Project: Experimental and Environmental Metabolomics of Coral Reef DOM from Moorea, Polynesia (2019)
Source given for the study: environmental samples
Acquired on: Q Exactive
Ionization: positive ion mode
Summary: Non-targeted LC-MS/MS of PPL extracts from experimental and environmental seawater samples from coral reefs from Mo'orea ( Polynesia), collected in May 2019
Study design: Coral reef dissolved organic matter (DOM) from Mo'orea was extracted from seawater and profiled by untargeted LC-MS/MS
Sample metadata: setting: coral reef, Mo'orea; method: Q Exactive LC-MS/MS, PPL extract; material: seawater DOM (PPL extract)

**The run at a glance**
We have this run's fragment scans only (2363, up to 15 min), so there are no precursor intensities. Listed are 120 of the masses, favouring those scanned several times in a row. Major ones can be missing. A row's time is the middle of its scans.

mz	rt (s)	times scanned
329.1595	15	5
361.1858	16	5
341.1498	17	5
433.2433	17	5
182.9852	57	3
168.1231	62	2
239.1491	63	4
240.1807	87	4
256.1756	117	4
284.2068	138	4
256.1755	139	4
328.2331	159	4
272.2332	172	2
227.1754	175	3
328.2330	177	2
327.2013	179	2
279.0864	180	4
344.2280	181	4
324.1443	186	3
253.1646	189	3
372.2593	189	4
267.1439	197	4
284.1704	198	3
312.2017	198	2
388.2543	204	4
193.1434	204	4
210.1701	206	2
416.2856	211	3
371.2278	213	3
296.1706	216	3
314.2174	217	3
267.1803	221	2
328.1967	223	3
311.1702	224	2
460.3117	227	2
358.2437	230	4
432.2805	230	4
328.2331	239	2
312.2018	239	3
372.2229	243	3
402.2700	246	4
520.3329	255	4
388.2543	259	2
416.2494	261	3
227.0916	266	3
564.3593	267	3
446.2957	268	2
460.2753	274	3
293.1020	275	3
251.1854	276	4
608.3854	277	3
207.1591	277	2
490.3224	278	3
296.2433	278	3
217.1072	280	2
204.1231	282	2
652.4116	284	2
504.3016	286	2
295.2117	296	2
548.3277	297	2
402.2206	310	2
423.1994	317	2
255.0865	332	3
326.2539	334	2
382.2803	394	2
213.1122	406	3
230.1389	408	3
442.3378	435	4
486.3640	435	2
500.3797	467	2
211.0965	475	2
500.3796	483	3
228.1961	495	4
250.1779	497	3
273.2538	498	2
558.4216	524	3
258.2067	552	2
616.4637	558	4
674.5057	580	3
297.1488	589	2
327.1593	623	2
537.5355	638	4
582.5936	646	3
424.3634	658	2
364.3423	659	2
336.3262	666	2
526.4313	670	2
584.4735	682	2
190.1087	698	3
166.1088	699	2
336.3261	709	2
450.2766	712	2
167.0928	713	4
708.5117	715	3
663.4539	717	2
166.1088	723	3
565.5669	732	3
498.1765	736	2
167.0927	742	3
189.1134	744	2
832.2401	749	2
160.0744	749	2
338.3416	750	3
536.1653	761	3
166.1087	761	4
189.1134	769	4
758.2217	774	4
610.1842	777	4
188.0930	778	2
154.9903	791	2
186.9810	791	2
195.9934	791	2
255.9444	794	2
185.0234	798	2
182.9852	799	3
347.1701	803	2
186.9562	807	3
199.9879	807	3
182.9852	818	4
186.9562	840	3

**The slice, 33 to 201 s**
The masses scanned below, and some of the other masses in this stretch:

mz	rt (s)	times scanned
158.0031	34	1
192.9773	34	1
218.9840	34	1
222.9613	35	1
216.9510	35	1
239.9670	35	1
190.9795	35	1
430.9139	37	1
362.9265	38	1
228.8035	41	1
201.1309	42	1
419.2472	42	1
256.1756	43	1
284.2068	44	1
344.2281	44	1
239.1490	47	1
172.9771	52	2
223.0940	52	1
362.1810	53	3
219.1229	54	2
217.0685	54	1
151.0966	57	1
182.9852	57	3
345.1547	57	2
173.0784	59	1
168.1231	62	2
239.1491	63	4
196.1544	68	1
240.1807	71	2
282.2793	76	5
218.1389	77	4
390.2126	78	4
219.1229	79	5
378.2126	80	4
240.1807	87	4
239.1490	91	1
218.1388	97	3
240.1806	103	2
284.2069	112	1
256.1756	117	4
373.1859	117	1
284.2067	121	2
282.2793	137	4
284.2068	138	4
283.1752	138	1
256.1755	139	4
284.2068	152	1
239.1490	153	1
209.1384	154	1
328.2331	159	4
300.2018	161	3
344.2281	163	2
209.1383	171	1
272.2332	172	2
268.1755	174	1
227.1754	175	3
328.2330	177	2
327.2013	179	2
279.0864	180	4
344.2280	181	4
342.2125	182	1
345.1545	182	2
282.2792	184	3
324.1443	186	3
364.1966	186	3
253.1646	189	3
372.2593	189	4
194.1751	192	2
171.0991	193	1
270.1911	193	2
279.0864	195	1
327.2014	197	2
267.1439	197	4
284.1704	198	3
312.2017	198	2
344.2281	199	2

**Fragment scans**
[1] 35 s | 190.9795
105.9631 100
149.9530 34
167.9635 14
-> Reads as inorganic or metal-containing ion.

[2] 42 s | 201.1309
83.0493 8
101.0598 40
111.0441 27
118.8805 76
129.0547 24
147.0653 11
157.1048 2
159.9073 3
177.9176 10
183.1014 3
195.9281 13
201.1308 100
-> Low-mass fragments fit 83.0493 C5H7O+. No formula scored well. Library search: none.

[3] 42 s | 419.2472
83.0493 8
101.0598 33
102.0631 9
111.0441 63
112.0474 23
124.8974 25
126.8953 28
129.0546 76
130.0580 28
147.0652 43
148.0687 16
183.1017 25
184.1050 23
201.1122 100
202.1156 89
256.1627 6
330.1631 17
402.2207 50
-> Ion C20H36NO8+, likely [M+NH4]+ of C20H32O8; structure open. The selected precursor is its M+1 isotope peak.

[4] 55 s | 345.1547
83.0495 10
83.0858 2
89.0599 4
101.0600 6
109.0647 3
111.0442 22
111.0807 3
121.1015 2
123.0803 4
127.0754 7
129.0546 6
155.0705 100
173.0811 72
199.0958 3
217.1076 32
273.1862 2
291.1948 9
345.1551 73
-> Ion formula C16H25O8+; adduct and structure open.
Fragment ions:
- 83.0495 = C5H7O+
- 101.0600 = C5H9O2+
- 111.0442 = C6H7O2+
- 127.0754 = C7H11O2+
- 129.0546 = C6H9O3+
- 155.0705 = C8H11O3+ (loss of C8H14O5)
- 173.0811 = C8H13O4+ (loss of C8H12O4)
- 217.1076 = C10H17O5+ (loss of C6H8O3)
- 345.1551 = C16H25O8+ (precursor)

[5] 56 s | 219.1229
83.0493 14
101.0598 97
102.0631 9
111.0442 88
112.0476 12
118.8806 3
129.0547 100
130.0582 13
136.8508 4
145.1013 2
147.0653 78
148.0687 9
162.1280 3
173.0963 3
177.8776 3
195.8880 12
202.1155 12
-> Ion C10H19O5+, likely [M+H]+ of C10H18O5; structure open.
Ranked candidates for C10H18O5 [M+H]+:
- 7% 6-(2-hydroxybutoxy)-6-oxohexanoic acid, CCC(O)COC(=O)CCCCC(=O)O
- 6% 6-(3-hydroxybutoxy)-6-oxohexanoic acid, CC(O)CCOC(=O)CCCCC(=O)O
- 5% AA-BD linear, O=C(O)CCCCC(=O)OCCCCO
- 82% other
Fragment ions:
- 83.0493 = C5H7O+ (loss of C5H12O4)
- 101.0598 = C5H9O2+ (loss of C5H10O3)
- 111.0442 = C6H7O2+
- 129.0547 = C6H9O3+ (loss of C4H10O2)
- 147.0653 = C6H11O4+ (loss of C4H8O)

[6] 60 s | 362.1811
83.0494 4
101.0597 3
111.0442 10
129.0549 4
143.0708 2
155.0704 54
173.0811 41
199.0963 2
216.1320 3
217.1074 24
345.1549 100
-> Ion C16H28NO8+, likely [M+NH4]+ of C16H24O8; structure open.
Ranked candidates for C16H24O8 [M+NH4]+:
- 44% 1,4,11,14-tetraoxacycloicosane-5,10,15,20-tetrone, O=C1CCCCC(=O)OCCOC(=O)CCCCC(=O)OCCO1
- 3% 1,6,11,16-tetraoxacycloicosane-2,5,12,15-tetrone, O=C1CCC(=O)OCCCCOC(=O)CCC(=O)OCCCCO1
- 53% other
Fragment ions:
- 111.0442 = C6H7O2+
- 129.0549 = C6H9O3+
- 155.0704 = C8H11O3+
- 173.0811 = C8H13O4+ (loss of C8H15NO4)
- 217.1074 = C10H17O5+ (loss of C6H11NO3)
- 345.1549 = C16H25O8+ (loss of NH3)

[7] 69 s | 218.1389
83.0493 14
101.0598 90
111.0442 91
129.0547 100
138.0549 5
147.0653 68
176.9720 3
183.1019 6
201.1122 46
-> Ion formula C10H20NO4+; adduct and structure open.
Fragment ions:
- 83.0493 = C5H7O+ (loss of C5H13NO3)
- 101.0598 = C5H9O2+ (loss of C5H11NO2)
- 111.0442 = C6H7O2+
- 129.0547 = C6H9O3+ (loss of C4H11NO)
- 147.0653 = C6H11O4+ (loss of C4H9N)
- 183.1019 = C10H15O3+ (loss of H2O + NH3)
- 201.1122 = C10H17O4+ (loss of NH3)

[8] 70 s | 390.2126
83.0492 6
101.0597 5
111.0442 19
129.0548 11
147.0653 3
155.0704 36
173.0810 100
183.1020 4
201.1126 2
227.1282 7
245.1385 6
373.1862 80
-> Ion C18H32NO8+, likely [M+NH4]+ of C18H28O8; structure open. Likely class: Carboxylic acids and derivatives.
Ranked candidates for C18H28O8 [M+NH4]+:
- 11% O=C1CCCCC(=O)OCCOC(=O)CCCCC(=O)OCCCCO1 (in silico)
- 89% other
Fragment ions:
- 83.0492 = C5H7O+
- 101.0597 = C5H9O2+
- 111.0442 = C6H7O2+
- 129.0548 = C6H9O3+
- 155.0704 = C8H11O3+
- 173.0810 = C8H13O4+
- 183.1020 = C10H15O3+
- 227.1282 = C12H19O4+ (loss of C6H13NO4)
- 245.1385 = C12H21O5+ (loss of C6H11NO3)
- 373.1862 = C18H29O8+ (loss of NH3)

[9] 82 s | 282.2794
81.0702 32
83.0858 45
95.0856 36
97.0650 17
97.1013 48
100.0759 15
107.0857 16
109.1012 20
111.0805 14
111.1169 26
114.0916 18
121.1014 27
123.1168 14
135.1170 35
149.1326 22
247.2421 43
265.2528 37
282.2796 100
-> C18H35NO, seen as [M+H]+: FA 18:1 amide. The chain is known only by its carbons and double bonds. Class: fatty acid amide.
Fragment ions:
- 81.0702 = C6H9+
- 83.0858 = C6H11+ (loss of C12H25NO)
- 95.0856 = C7H11+ (loss of C11H25NO)
- 97.0650 = C6H9O+ (loss of C12H27N)
- 97.1013 = C7H13+ (loss of C11H23NO)
- 100.0759 = C5H10NO+ (loss of C13H26)
- 107.0857 = C8H11+
- 109.1012 = C8H13+ (loss of C10H23NO)
- 111.0805 = C7H11O+ (loss of C11H25N)
- 111.1169 = C8H15+ (loss of C10H21NO)
- 114.0916 = C6H12NO+ (loss of C12H24)
- 121.1014 = C9H13+
- 123.1168 = C9H15+ (loss of C9H21NO)
- 135.1170 = C10H15+
- 149.1326 = C11H17+
- 247.2421 = C18H31+ (loss of H2O + NH3)
- 265.2528 = C18H33O+ (loss of NH3)
- 282.2796 = C18H36NO+ (precursor)

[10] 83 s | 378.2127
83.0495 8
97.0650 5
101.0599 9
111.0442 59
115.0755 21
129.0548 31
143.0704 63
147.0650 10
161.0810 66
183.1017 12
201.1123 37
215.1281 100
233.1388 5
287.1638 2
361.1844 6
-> Ion C17H32NO8+, likely [M+NH4]+ of C17H28O8; structure open.
Ranked candidates for C17H28O8 [M+NH4]+:
- 7% COC(=O)CCCCC(=O)OCCCCOC(=O)CCCCC(=O)O (in silico)
- 4% O=C(O)CCCCCC(=O)OCCCCOC(=O)CCCCC(=O)O (in silico)
- 89% other
Fragment ions:
- 83.0495 = C5H7O+
- 97.0650 = C6H9O+
- 101.0599 = C5H9O2+
- 111.0442 = C6H7O2+
- 115.0755 = C6H11O2+
- 129.0548 = C6H9O3+
- 143.0704 = C7H11O3+
- 147.0650 = C6H11O4+
- 161.0810 = C7H13O4+
- 183.1017 = C10H15O3+ (loss of C7H17NO5)
- 201.1123 = C10H17O4+ (loss of C7H15NO4)
- 215.1281 = C11H19O4+ (loss of C6H13NO4)
- 233.1388 = C11H21O5+ (loss of C6H11NO3)

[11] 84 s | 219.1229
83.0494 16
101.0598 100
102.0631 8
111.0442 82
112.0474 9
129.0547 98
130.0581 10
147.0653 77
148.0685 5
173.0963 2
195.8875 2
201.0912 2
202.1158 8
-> Ion C10H19O5+, likely [M+H]+ of C10H18O5; structure open.
Ranked candidates for C10H18O5 [M+H]+:
- 7% 6-(2-hydroxybutoxy)-6-oxohexanoic acid, CCC(O)COC(=O)CCCCC(=O)O
- 6% 6-(3-hydroxybutoxy)-6-oxohexanoic acid, CC(O)CCOC(=O)CCCCC(=O)O
- 5% AA-BD linear, O=C(O)CCCCC(=O)OCCCCO
- 82% other
Fragment ions:
- 83.0494 = C5H7O+ (loss of C5H12O4)
- 101.0598 = C5H9O2+ (loss of C5H10O3)
- 111.0442 = C6H7O2+
- 129.0547 = C6H9O3+ (loss of C4H10O2)
- 147.0653 = C6H11O4+ (loss of C4H8O)

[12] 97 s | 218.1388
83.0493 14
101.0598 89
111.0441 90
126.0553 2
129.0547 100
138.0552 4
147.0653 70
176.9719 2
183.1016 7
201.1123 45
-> Ion formula C10H20NO4+; adduct and structure open.
Fragment ions:
- 83.0493 = C5H7O+ (loss of C5H13NO3)
- 101.0598 = C5H9O2+ (loss of C5H11NO2)
- 111.0441 = C6H7O2+
- 129.0547 = C6H9O3+ (loss of C4H11NO)
- 147.0653 = C6H11O4+ (loss of C4H9N)
- 183.1016 = C10H15O3+ (loss of H2O + NH3)
- 201.1123 = C10H17O4+ (loss of NH3)

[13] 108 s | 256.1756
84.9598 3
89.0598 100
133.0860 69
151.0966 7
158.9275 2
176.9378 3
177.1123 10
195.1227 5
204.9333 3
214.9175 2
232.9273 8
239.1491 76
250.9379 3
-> [M+NH4]+ of C10H22O6: pentaethylene glycol, OCCOCCOCCOCCOCCO. Likely class: Organooxygen compounds.
Ranked candidates for C10H22O6 [M+NH4]+:
- 91% pentaethylene glycol, OCCOCCOCCOCCOCCO
- 9% other
Fragment ions:
- 89.0598 = C4H9O2+ (piece *CCOCCO)
- 133.0860 = C6H13O3+ (piece *CCOCCOCCO)
- 151.0966 = C6H15O4+ (piece *OCCOCCOCCO)
- 177.1123 = C8H17O4+ (piece *CCOCCOCCOCCO)
- 195.1227 = C8H19O5+ (piece *OCCOCCOCCOCCO)
- 239.1491 = C10H23O6+ (loss of NH3)

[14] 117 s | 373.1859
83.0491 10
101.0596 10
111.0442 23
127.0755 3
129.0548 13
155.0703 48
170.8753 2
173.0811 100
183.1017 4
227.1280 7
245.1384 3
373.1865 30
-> Ion formula C18H29O8+; adduct and structure open.
Fragment ions:
- 83.0491 = C5H7O+
- 101.0596 = C5H9O2+
- 111.0442 = C6H7O2+
- 129.0548 = C6H9O3+
- 155.0703 = C8H11O3+
- 173.0811 = C8H13O4+
- 183.1017 = C10H15O3+ (loss of C8H14O5)
- 227.1280 = C12H19O4+ (loss of C6H10O4)
- 373.1865 = C18H29O8+ (precursor)

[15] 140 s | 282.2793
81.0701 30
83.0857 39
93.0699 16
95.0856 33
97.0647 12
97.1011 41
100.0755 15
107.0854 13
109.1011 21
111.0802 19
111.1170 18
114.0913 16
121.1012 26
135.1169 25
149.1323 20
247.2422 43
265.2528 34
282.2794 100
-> C18H35NO, seen as [M+H]+: FA 18:1 amide.
Fragment ions:
- 81.0701 = C6H9+
- 83.0857 = C6H11+ (loss of C12H25NO)
- 93.0699 = C7H9+
- 95.0856 = C7H11+ (loss of C11H25NO)
- 97.0647 = C6H9O+ (loss of C12H27N)
- 97.1011 = C7H13+ (loss of C11H23NO)
- 100.0755 = C5H10NO+ (loss of C13H26)
- 107.0854 = C8H11+
- 109.1011 = C8H13+ (loss of C10H23NO)
- 111.0802 = C7H11O+ (loss of C11H25N)
- 111.1170 = C8H15+ (loss of C10H21NO)
- 114.0913 = C6H12NO+ (loss of C12H24)
- 121.1012 = C9H13+
- 135.1169 = C10H15+
- 149.1323 = C11H17+
- 247.2422 = C18H31+ (loss of H2O + NH3)
- 265.2528 = C18H33O+ (loss of NH3)
- 282.2794 = C18H36NO+ (precursor)

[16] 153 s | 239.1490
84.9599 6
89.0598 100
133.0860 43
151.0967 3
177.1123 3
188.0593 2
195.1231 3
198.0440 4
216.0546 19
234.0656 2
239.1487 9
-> Ion formula C10H23O6+; adduct and structure open. Likely class: Organooxygen compounds. May be an in-source fragment.
Fragment ions:
- 89.0598 = C4H9O2+ (loss of C6H14O4)
- 133.0860 = C6H13O3+ (loss of C4H10O3)
- 239.1487 = C10H23O6+ (precursor)

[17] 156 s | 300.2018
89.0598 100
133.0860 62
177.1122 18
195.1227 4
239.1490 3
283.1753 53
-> [M+NH4]+ of C12H26O7: Hexaethylene glycol, OCCOCCOCCOCCOCCOCCO. Likely class: Organooxygen compounds.
Ranked candidates for C12H26O7 [M+NH4]+:
- 95% Hexaethylene glycol, OCCOCCOCCOCCOCCOCCO
- 5% other
Fragment ions:
- 89.0598 = C4H9O2+ (piece *CCOCCO)
- 133.0860 = C6H13O3+ (piece *CCOCCOCCO)
- 195.1227 = C8H19O5+ (piece *OCCOCCOCCOCCO)
- 283.1753 = C12H27O7+ (loss of NH3)

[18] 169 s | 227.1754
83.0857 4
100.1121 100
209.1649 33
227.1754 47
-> Ion formula C12H23N2O2+; adduct and structure open.
Fragment ions:
- 83.0857 = C6H11+ (loss of C6H12N2O2)
- 100.1121 = C6H14N+ (loss of C6H9NO2)
- 209.1649 = C12H21N2O+ (loss of H2O)
- 227.1754 = C12H23N2O2+ (precursor)

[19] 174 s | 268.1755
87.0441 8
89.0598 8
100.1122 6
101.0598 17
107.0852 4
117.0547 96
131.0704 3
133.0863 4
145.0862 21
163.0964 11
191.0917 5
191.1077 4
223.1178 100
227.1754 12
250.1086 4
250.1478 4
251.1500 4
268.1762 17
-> Ion formula C11H26NO6+; adduct and structure open. Likely class: Carboxylic acids and derivatives.
Fragment ions:
- 87.0441 = C4H7O2+
- 89.0598 = C4H9O2+ (loss of C7H17NO4)
- 101.0598 = C5H9O2+
- 117.0547 = C5H9O3+
- 145.0862 = C7H13O3+
- 163.0964 = C7H15O4+ (loss of C4H11NO2)
- 191.0917 = C8H15O5+
- 223.1178 = C9H19O6+ (loss of C2H7N)
- 251.1500 = C11H23O6+ (loss of NH3)
- 268.1762 = C11H26NO6+ (precursor)

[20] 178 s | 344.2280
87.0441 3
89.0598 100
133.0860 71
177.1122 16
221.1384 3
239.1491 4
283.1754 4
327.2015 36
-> [M+NH4]+ of C14H30O8: heptaethylene glycol, OCCOCCOCCOCCOCCOCCOCCO. Likely class: Organooxygen compounds.
Ranked candidates for C14H30O8 [M+NH4]+:
- 96% heptaethylene glycol, OCCOCCOCCOCCOCCOCCOCCO
- 4% other
Fragment ions:
- 89.0598 = C4H9O2+ (piece *CCOCCO)
- 133.0860 = C6H13O3+ (piece *CCOCCOCCO)
- 177.1122 = C8H17O4+ (piece *CCOCCOCCOCCO)
- 327.2015 = C14H31O8+ (loss of NH3)

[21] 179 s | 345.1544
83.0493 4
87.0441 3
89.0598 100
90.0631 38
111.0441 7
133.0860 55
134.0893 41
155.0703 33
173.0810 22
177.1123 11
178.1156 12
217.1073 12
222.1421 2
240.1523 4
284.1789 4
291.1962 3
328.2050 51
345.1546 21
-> Ion formula probably C16H25O8+.
Fragment ions:
- 89.0598 = C4H9O2+
- 111.0441 = C6H7O2+
- 133.0860 = C6H13O3+
- 155.0703 = C8H11O3+ (loss of C8H14O5)
- 173.0810 = C8H13O4+ (loss of C8H12O4)
- 177.1123 = C8H17O4+ (loss of C8H8O4)
- 217.1073 = C10H17O5+ (loss of C6H8O3)
- 345.1546 = C16H25O8+ (precursor)

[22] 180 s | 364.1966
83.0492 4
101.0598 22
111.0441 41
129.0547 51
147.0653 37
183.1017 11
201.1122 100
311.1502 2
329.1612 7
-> [M+NH4]+ of C16H26O8; a weak lead is 6-[4-(5-carboxypentanoyloxy)butoxy]-6-oxohexanoic acid, O=C(O)CCCCC(=O)OCCCCOC(=O)CCCCC(=O)O or something close to it. Likely class: Carboxylic acids and derivatives.
Ranked candidates for C16H26O8 [M+NH4]+:
- 41% 6-[4-(5-carboxypentanoyloxy)butoxy]-6-oxohexanoic acid, O=C(O)CCCCC(=O)OCCCCOC(=O)CCCCC(=O)O
- 15% 6-[3-(5-carboxypentanoyloxy)butoxy]-6-oxohexanoic acid, CC(CCOC(=O)CCCCC(=O)O)OC(=O)CCCCC(=O)O
- 44% other
Fragment ions:
- 83.0492 = C5H7O+
- 101.0598 = C5H9O2+
- 111.0441 = C6H7O2+
- 129.0547 = C6H9O3+
- 147.0653 = C6H11O4+
- 183.1017 = C10H15O3+ (loss of C6H15NO5)
- 201.1122 = C10H17O4+ (loss of C6H13NO4)

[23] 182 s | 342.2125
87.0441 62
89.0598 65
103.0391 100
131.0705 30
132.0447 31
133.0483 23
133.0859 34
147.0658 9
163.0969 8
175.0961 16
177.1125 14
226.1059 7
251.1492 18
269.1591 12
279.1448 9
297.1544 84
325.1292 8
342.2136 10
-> Ion formula C14H32NO8+; adduct and structure open.
Fragment ions:
- 87.0441 = C4H7O2+
- 89.0598 = C4H9O2+
- 103.0391 = C4H7O3+
- 131.0705 = C6H11O3+
- 133.0859 = C6H13O3+
- 147.0658 = C6H11O4+
- 163.0969 = C7H15O4+ (loss of C7H17NO4)
- 175.0961 = C8H15O4+
- 177.1125 = C8H17O4+ (loss of C6H15NO4)
- 251.1492 = C11H23O6+ (loss of C3H9NO2)
- 269.1591 = C11H25O7+ (loss of C3H7NO)
- 279.1448 = C12H23O7+
- 297.1544 = C12H25O8+ (loss of C2H7N)
- 342.2136 = C14H32NO8+ (precursor)

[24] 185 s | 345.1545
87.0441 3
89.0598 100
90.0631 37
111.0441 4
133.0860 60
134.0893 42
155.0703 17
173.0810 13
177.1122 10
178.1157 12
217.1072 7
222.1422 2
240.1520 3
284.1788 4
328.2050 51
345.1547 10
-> Ion formula probably C16H25O8+.
Fragment ions:
- 89.0598 = C4H9O2+
- 133.0860 = C6H13O3+
- 155.0703 = C8H11O3+ (loss of C8H14O5)
- 173.0810 = C8H13O4+ (loss of C8H12O4)
- 177.1122 = C8H17O4+ (loss of C8H8O4)
- 217.1072 = C10H17O5+ (loss of C6H8O3)
- 345.1547 = C16H25O8+ (precursor)

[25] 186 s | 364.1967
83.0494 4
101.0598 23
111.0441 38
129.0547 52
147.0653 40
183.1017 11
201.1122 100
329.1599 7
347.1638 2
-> [M+NH4]+ of C16H26O8; a weak lead is 6-[4-(5-carboxypentanoyloxy)butoxy]-6-oxohexanoic acid, O=C(O)CCCCC(=O)OCCCCOC(=O)CCCCC(=O)O or something close to it. Likely class: Carboxylic acids and derivatives.
Ranked candidates for C16H26O8 [M+NH4]+:
- 41% 6-[4-(5-carboxypentanoyloxy)butoxy]-6-oxohexanoic acid, O=C(O)CCCCC(=O)OCCCCOC(=O)CCCCC(=O)O
- 15% 6-[3-(5-carboxypentanoyloxy)butoxy]-6-oxohexanoic acid, CC(CCOC(=O)CCCCC(=O)O)OC(=O)CCCCC(=O)O
- 44% other
Fragment ions:
- 83.0494 = C5H7O+
- 101.0598 = C5H9O2+
- 111.0441 = C6H7O2+
- 129.0547 = C6H9O3+
- 147.0653 = C6H11O4+
- 183.1017 = C10H15O3+ (loss of C6H15NO5)
- 201.1122 = C10H17O4+ (loss of C6H13NO4)
- 329.1599 = C16H25O7+ (loss of H2O + NH3)

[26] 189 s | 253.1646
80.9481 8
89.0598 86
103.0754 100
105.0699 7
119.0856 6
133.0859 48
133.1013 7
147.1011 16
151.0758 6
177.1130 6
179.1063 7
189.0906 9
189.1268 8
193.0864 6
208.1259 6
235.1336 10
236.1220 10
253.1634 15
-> [M+H]+ of C11H24O6, probably 2,5,8,11,14-Pentaoxahexadecan-16-ol, COCCOCCOCCOCCOCCO. Likely class: Organooxygen compounds.
Ranked candidates for C11H24O6 [M+H]+:
- 77% 2,5,8,11,14-Pentaoxahexadecan-16-ol, COCCOCCOCCOCCOCCO
- 23% other
Fragment ions:
- 89.0598 = C4H9O2+ (loss of C7H16O4)
- 103.0754 = C5H11O2+ (piece *CCOCCOC)
- 105.0699 = C8H9+
- 119.0856 = C9H11+
- 133.0859 = C6H13O3+ (loss of C5H12O3)
- 133.1013 = C10H13+
- 147.1011 = C7H15O3+ (piece *CCOCCOCCOC)
- 151.0758 = C9H11O2+
- 177.1130 = C8H17O4+ (loss of C3H8O2)
- 253.1634 = C11H25O6+ (precursor)

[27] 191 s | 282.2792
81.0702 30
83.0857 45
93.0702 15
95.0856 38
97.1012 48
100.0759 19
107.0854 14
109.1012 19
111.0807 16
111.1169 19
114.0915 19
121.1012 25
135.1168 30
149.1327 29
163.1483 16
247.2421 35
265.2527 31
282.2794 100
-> Tentatively the lipid FA 18:1 amide (C18H35NO, [M+H]+).
Fragment ions:
- 81.0702 = C6H9+
- 83.0857 = C6H11+ (loss of C12H25NO)
- 93.0702 = C7H9+
- 95.0856 = C7H11+ (loss of C11H25NO)
- 97.1012 = C7H13+ (loss of C11H23NO)
- 100.0759 = C5H10NO+ (loss of C13H26)
- 107.0854 = C8H11+
- 109.1012 = C8H13+ (loss of C10H23NO)
- 111.0807 = C7H11O+ (loss of C11H25N)
- 111.1169 = C8H15+ (loss of C10H21NO)
- 114.0915 = C6H12NO+ (loss of C12H24)
- 121.1012 = C9H13+
- 135.1168 = C10H15+
- 149.1327 = C11H17+
- 247.2421 = C18H31+ (loss of H2O + NH3)
- 265.2527 = C18H33O+ (loss of NH3)
- 282.2794 = C18H36NO+ (precursor)

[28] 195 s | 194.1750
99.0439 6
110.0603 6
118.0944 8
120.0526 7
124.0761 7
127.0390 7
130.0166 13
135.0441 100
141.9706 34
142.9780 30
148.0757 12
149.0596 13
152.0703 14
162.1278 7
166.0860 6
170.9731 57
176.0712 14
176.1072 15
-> No formula scored well. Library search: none.

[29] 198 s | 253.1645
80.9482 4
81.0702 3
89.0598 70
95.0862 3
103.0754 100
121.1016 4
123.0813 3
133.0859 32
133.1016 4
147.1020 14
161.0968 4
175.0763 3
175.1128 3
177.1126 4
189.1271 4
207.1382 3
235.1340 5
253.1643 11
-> [M+H]+ of C11H24O6, probably 2,5,8,11,14-Pentaoxahexadecan-16-ol, COCCOCCOCCOCCOCCO.
Ranked candidates for C11H24O6 [M+H]+:
- 81% 2,5,8,11,14-Pentaoxahexadecan-16-ol, COCCOCCOCCOCCOCCO
- 19% other
Fragment ions:
- 89.0598 = C4H9O2+ (loss of C7H16O4)
- 103.0754 = C5H11O2+ (piece *CCOCCOC)
- 133.0859 = C6H13O3+ (loss of C5H12O3)
- 133.1016 = C10H13+
- 147.1020 = C7H15O3+ (piece *CCOCCOCCOC)
- 253.1643 = C11H25O6+ (precursor)

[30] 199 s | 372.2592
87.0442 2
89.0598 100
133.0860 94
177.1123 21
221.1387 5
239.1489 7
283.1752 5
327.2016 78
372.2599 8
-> Ion C16H38NO8+, likely [M+NH4]+ of C16H34O8; structure open. Likely class: Organooxygen compounds.
Ranked candidates for C16H34O8 [M+NH4]+:
- 20% CCOCCOCCOCCOCCOCCOCCOCCO
- 80% other
Fragment ions:
- 89.0598 = C4H9O2+
- 133.0860 = C6H13O3+
- 177.1123 = C8H17O4+
- 239.1489 = C10H23O6+ (loss of C6H15NO2)
- 283.1752 = C12H27O7+ (loss of C4H11NO)
- 327.2016 = C14H31O8+ (loss of C2H7N)
- 372.2599 = C16H38NO8+ (precursor)

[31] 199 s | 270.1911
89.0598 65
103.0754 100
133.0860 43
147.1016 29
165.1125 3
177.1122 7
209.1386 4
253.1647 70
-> Comes out with scan 26, and the two masses fit one molecule, C11H24O6, as [M+H]+ there and [M+NH4]+ here. [M+NH4]+ of C11H24O6: 2,5,8,11,14-Pentaoxahexadecan-16-ol, COCCOCCOCCOCCOCCO.
Ranked candidates for C11H24O6 [M+NH4]+:
- 95% 2,5,8,11,14-Pentaoxahexadecan-16-ol, COCCOCCOCCOCCOCCO
- 5% other
Fragment ions:
- 89.0598 = C4H9O2+
- 103.0754 = C5H11O2+ (piece *CCOCCOC)
- 133.0860 = C6H13O3+
- 147.1016 = C7H15O3+ (piece *CCOCCOCCOC)
- 177.1122 = C8H17O4+
- 253.1647 = C11H25O6+ (loss of NH3)

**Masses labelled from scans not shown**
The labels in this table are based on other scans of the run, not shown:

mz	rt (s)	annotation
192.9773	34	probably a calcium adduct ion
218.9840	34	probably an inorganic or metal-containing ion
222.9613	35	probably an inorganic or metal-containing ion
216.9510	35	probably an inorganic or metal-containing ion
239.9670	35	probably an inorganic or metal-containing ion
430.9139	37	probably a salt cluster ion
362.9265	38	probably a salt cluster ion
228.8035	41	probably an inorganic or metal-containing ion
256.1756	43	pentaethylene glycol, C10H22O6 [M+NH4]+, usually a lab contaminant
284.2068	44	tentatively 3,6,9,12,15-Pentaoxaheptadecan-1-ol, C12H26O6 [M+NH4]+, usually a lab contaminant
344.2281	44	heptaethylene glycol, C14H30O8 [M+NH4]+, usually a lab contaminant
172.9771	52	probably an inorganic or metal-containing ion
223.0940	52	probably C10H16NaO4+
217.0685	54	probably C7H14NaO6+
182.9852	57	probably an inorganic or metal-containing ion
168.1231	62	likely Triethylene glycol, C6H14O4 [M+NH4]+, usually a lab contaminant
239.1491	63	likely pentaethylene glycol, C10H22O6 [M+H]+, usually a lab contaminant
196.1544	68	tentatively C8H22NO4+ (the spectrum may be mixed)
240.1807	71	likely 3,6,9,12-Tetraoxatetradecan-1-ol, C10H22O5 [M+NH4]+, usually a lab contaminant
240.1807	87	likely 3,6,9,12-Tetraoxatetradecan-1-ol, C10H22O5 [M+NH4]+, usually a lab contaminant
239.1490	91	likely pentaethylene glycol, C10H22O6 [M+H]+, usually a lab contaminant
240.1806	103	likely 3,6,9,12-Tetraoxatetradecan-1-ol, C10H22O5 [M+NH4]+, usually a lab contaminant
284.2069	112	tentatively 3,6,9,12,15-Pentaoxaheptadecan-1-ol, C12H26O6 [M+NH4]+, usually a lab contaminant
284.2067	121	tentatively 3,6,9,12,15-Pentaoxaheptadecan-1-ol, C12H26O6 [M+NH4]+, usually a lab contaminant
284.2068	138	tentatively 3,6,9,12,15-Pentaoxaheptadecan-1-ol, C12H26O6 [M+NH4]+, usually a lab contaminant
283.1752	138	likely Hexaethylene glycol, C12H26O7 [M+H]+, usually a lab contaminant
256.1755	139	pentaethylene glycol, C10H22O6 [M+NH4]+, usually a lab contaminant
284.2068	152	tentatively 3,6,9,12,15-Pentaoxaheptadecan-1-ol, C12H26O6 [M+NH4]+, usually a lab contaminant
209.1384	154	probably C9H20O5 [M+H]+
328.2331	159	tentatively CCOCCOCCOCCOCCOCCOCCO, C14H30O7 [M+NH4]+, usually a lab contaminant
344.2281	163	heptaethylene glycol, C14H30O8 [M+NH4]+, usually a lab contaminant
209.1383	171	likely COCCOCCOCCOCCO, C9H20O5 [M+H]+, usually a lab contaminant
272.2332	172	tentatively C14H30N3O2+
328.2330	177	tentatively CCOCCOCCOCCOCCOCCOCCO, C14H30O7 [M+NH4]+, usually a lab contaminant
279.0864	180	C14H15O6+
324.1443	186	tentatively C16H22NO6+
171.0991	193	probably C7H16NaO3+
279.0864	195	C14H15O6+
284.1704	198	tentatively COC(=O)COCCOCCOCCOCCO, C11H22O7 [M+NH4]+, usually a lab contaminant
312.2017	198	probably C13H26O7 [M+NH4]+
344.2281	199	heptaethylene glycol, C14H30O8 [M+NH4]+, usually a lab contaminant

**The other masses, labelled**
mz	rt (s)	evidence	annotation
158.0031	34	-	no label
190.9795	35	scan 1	probably an inorganic or metal-containing ion
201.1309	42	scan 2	no label
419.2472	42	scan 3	perhaps an isotope peak of C20H36NO8+
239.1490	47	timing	probably [M+H]+ of the molecule that gives 256.1756 (pentaethylene glycol), usually a lab contaminant
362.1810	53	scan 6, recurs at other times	probably C16H24O8 [M+NH4]+ (perhaps background, or a peak's tail)
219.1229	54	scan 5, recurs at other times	probably C10H18O5 [M+H]+ (perhaps background, or a peak's tail)
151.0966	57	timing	probably [M+H]+ of the molecule that gives 168.1231 (likely Triethylene glycol), usually a lab contaminant
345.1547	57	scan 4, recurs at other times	C16H25O8+ (perhaps background, or a peak's tail)
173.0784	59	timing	probably [M+Na]+ of the molecule that gives 168.1231 (likely Triethylene glycol), usually a lab contaminant
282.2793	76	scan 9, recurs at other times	putatively FA 18:1 amide, C18H35NO [M+H]+, usually a lab contaminant (perhaps background, or a peak's tail)
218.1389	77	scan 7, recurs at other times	C10H20NO4+ (perhaps background, or a peak's tail)
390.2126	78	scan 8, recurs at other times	probably C18H28O8 [M+NH4]+ (perhaps background, or a peak's tail)
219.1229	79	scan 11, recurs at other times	probably C10H18O5 [M+H]+ (perhaps background, or a peak's tail)
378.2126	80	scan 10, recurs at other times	probably C17H28O8 [M+NH4]+ (perhaps background, or a peak's tail)
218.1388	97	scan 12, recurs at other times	C10H20NO4+ (perhaps background, or a peak's tail)
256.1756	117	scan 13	pentaethylene glycol, C10H22O6 [M+NH4]+, usually a lab contaminant
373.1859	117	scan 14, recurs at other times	C18H29O8+ (perhaps background, or a peak's tail)
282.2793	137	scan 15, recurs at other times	putatively FA 18:1 amide, C18H35NO [M+H]+, usually a lab contaminant (perhaps background, or a peak's tail)
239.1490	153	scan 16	C10H23O6+
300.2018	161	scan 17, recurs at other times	Hexaethylene glycol, C12H26O7 [M+NH4]+, usually a lab contaminant (perhaps background, or a peak's tail)
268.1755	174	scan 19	C11H26NO6+
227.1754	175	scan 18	C12H23N2O2+
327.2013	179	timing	probably [M+H]+ of the molecule that gives 344.2280 (heptaethylene glycol), usually a lab contaminant
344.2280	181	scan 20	heptaethylene glycol, C14H30O8 [M+NH4]+, usually a lab contaminant
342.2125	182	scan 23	C14H32NO8+
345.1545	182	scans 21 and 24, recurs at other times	tentatively C16H25O8+ (perhaps background, or a peak's tail)
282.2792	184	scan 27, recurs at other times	tentatively FA 18:1 amide, C18H35NO [M+H]+, usually a lab contaminant (perhaps background, or a peak's tail)
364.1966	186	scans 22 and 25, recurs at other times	tentatively 6-[4-(5-carboxypentanoyloxy)butoxy]-6-oxohexanoic acid or an isomer, C16H26O8 [M+NH4]+, usually a lab contaminant (perhaps background, or a peak's tail)
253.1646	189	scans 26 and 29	likely 2,5,8,11,14-Pentaoxahexadecan-16-ol, C11H24O6 [M+H]+, usually a lab contaminant
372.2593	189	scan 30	probably C16H34O8 [M+NH4]+, in a PEG-type series, so probably a contaminant
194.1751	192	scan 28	no label
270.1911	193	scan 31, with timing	probably [M+NH4]+ of the molecule that gives 253.1646 (likely 2,5,8,11,14-Pentaoxahexadecan-16-ol), usually a lab contaminant
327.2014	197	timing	probably [M+H]+ of the molecule that gives 344.2281 (heptaethylene glycol), usually a lab contaminant
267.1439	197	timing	probably [M+H]+ of the molecule that gives 284.1704 (tentatively COC(=O)COCCOCCOCCOCCO), usually a lab contaminant

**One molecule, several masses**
- At 43 s, 2 masses probably come from one molecule, pentaethylene glycol (C10H22O6), usually a lab contaminant: 256.1756 [M+NH4]+ and 239.1490 [M+H]+.
- At 62 s, 3 masses probably come from one molecule, likely Triethylene glycol (C6H14O4), usually a lab contaminant: 168.1231 [M+NH4]+, 151.0966 [M+H]+ and 173.0784 [M+Na]+.
- At 181 s, 2 masses probably come from one molecule, heptaethylene glycol (C14H30O8), usually a lab contaminant: 344.2280 [M+NH4]+ and 327.2013 [M+H]+.
- At 189 s, 2 masses probably come from one molecule, likely 2,5,8,11,14-Pentaoxahexadecan-16-ol (C11H24O6), usually a lab contaminant: 253.1646 [M+H]+ and 270.1911 [M+NH4]+.
- At 198 s, 2 masses probably come from one molecule, tentatively COC(=O)COCCOCCOCCOCCO (C11H22O7), usually a lab contaminant: 284.1704 [M+NH4]+ and 267.1439 [M+H]+.
- At 199 s, 2 masses probably come from one molecule, heptaethylene glycol (C14H30O8), usually a lab contaminant: 344.2281 [M+NH4]+ and 327.2014 [M+H]+.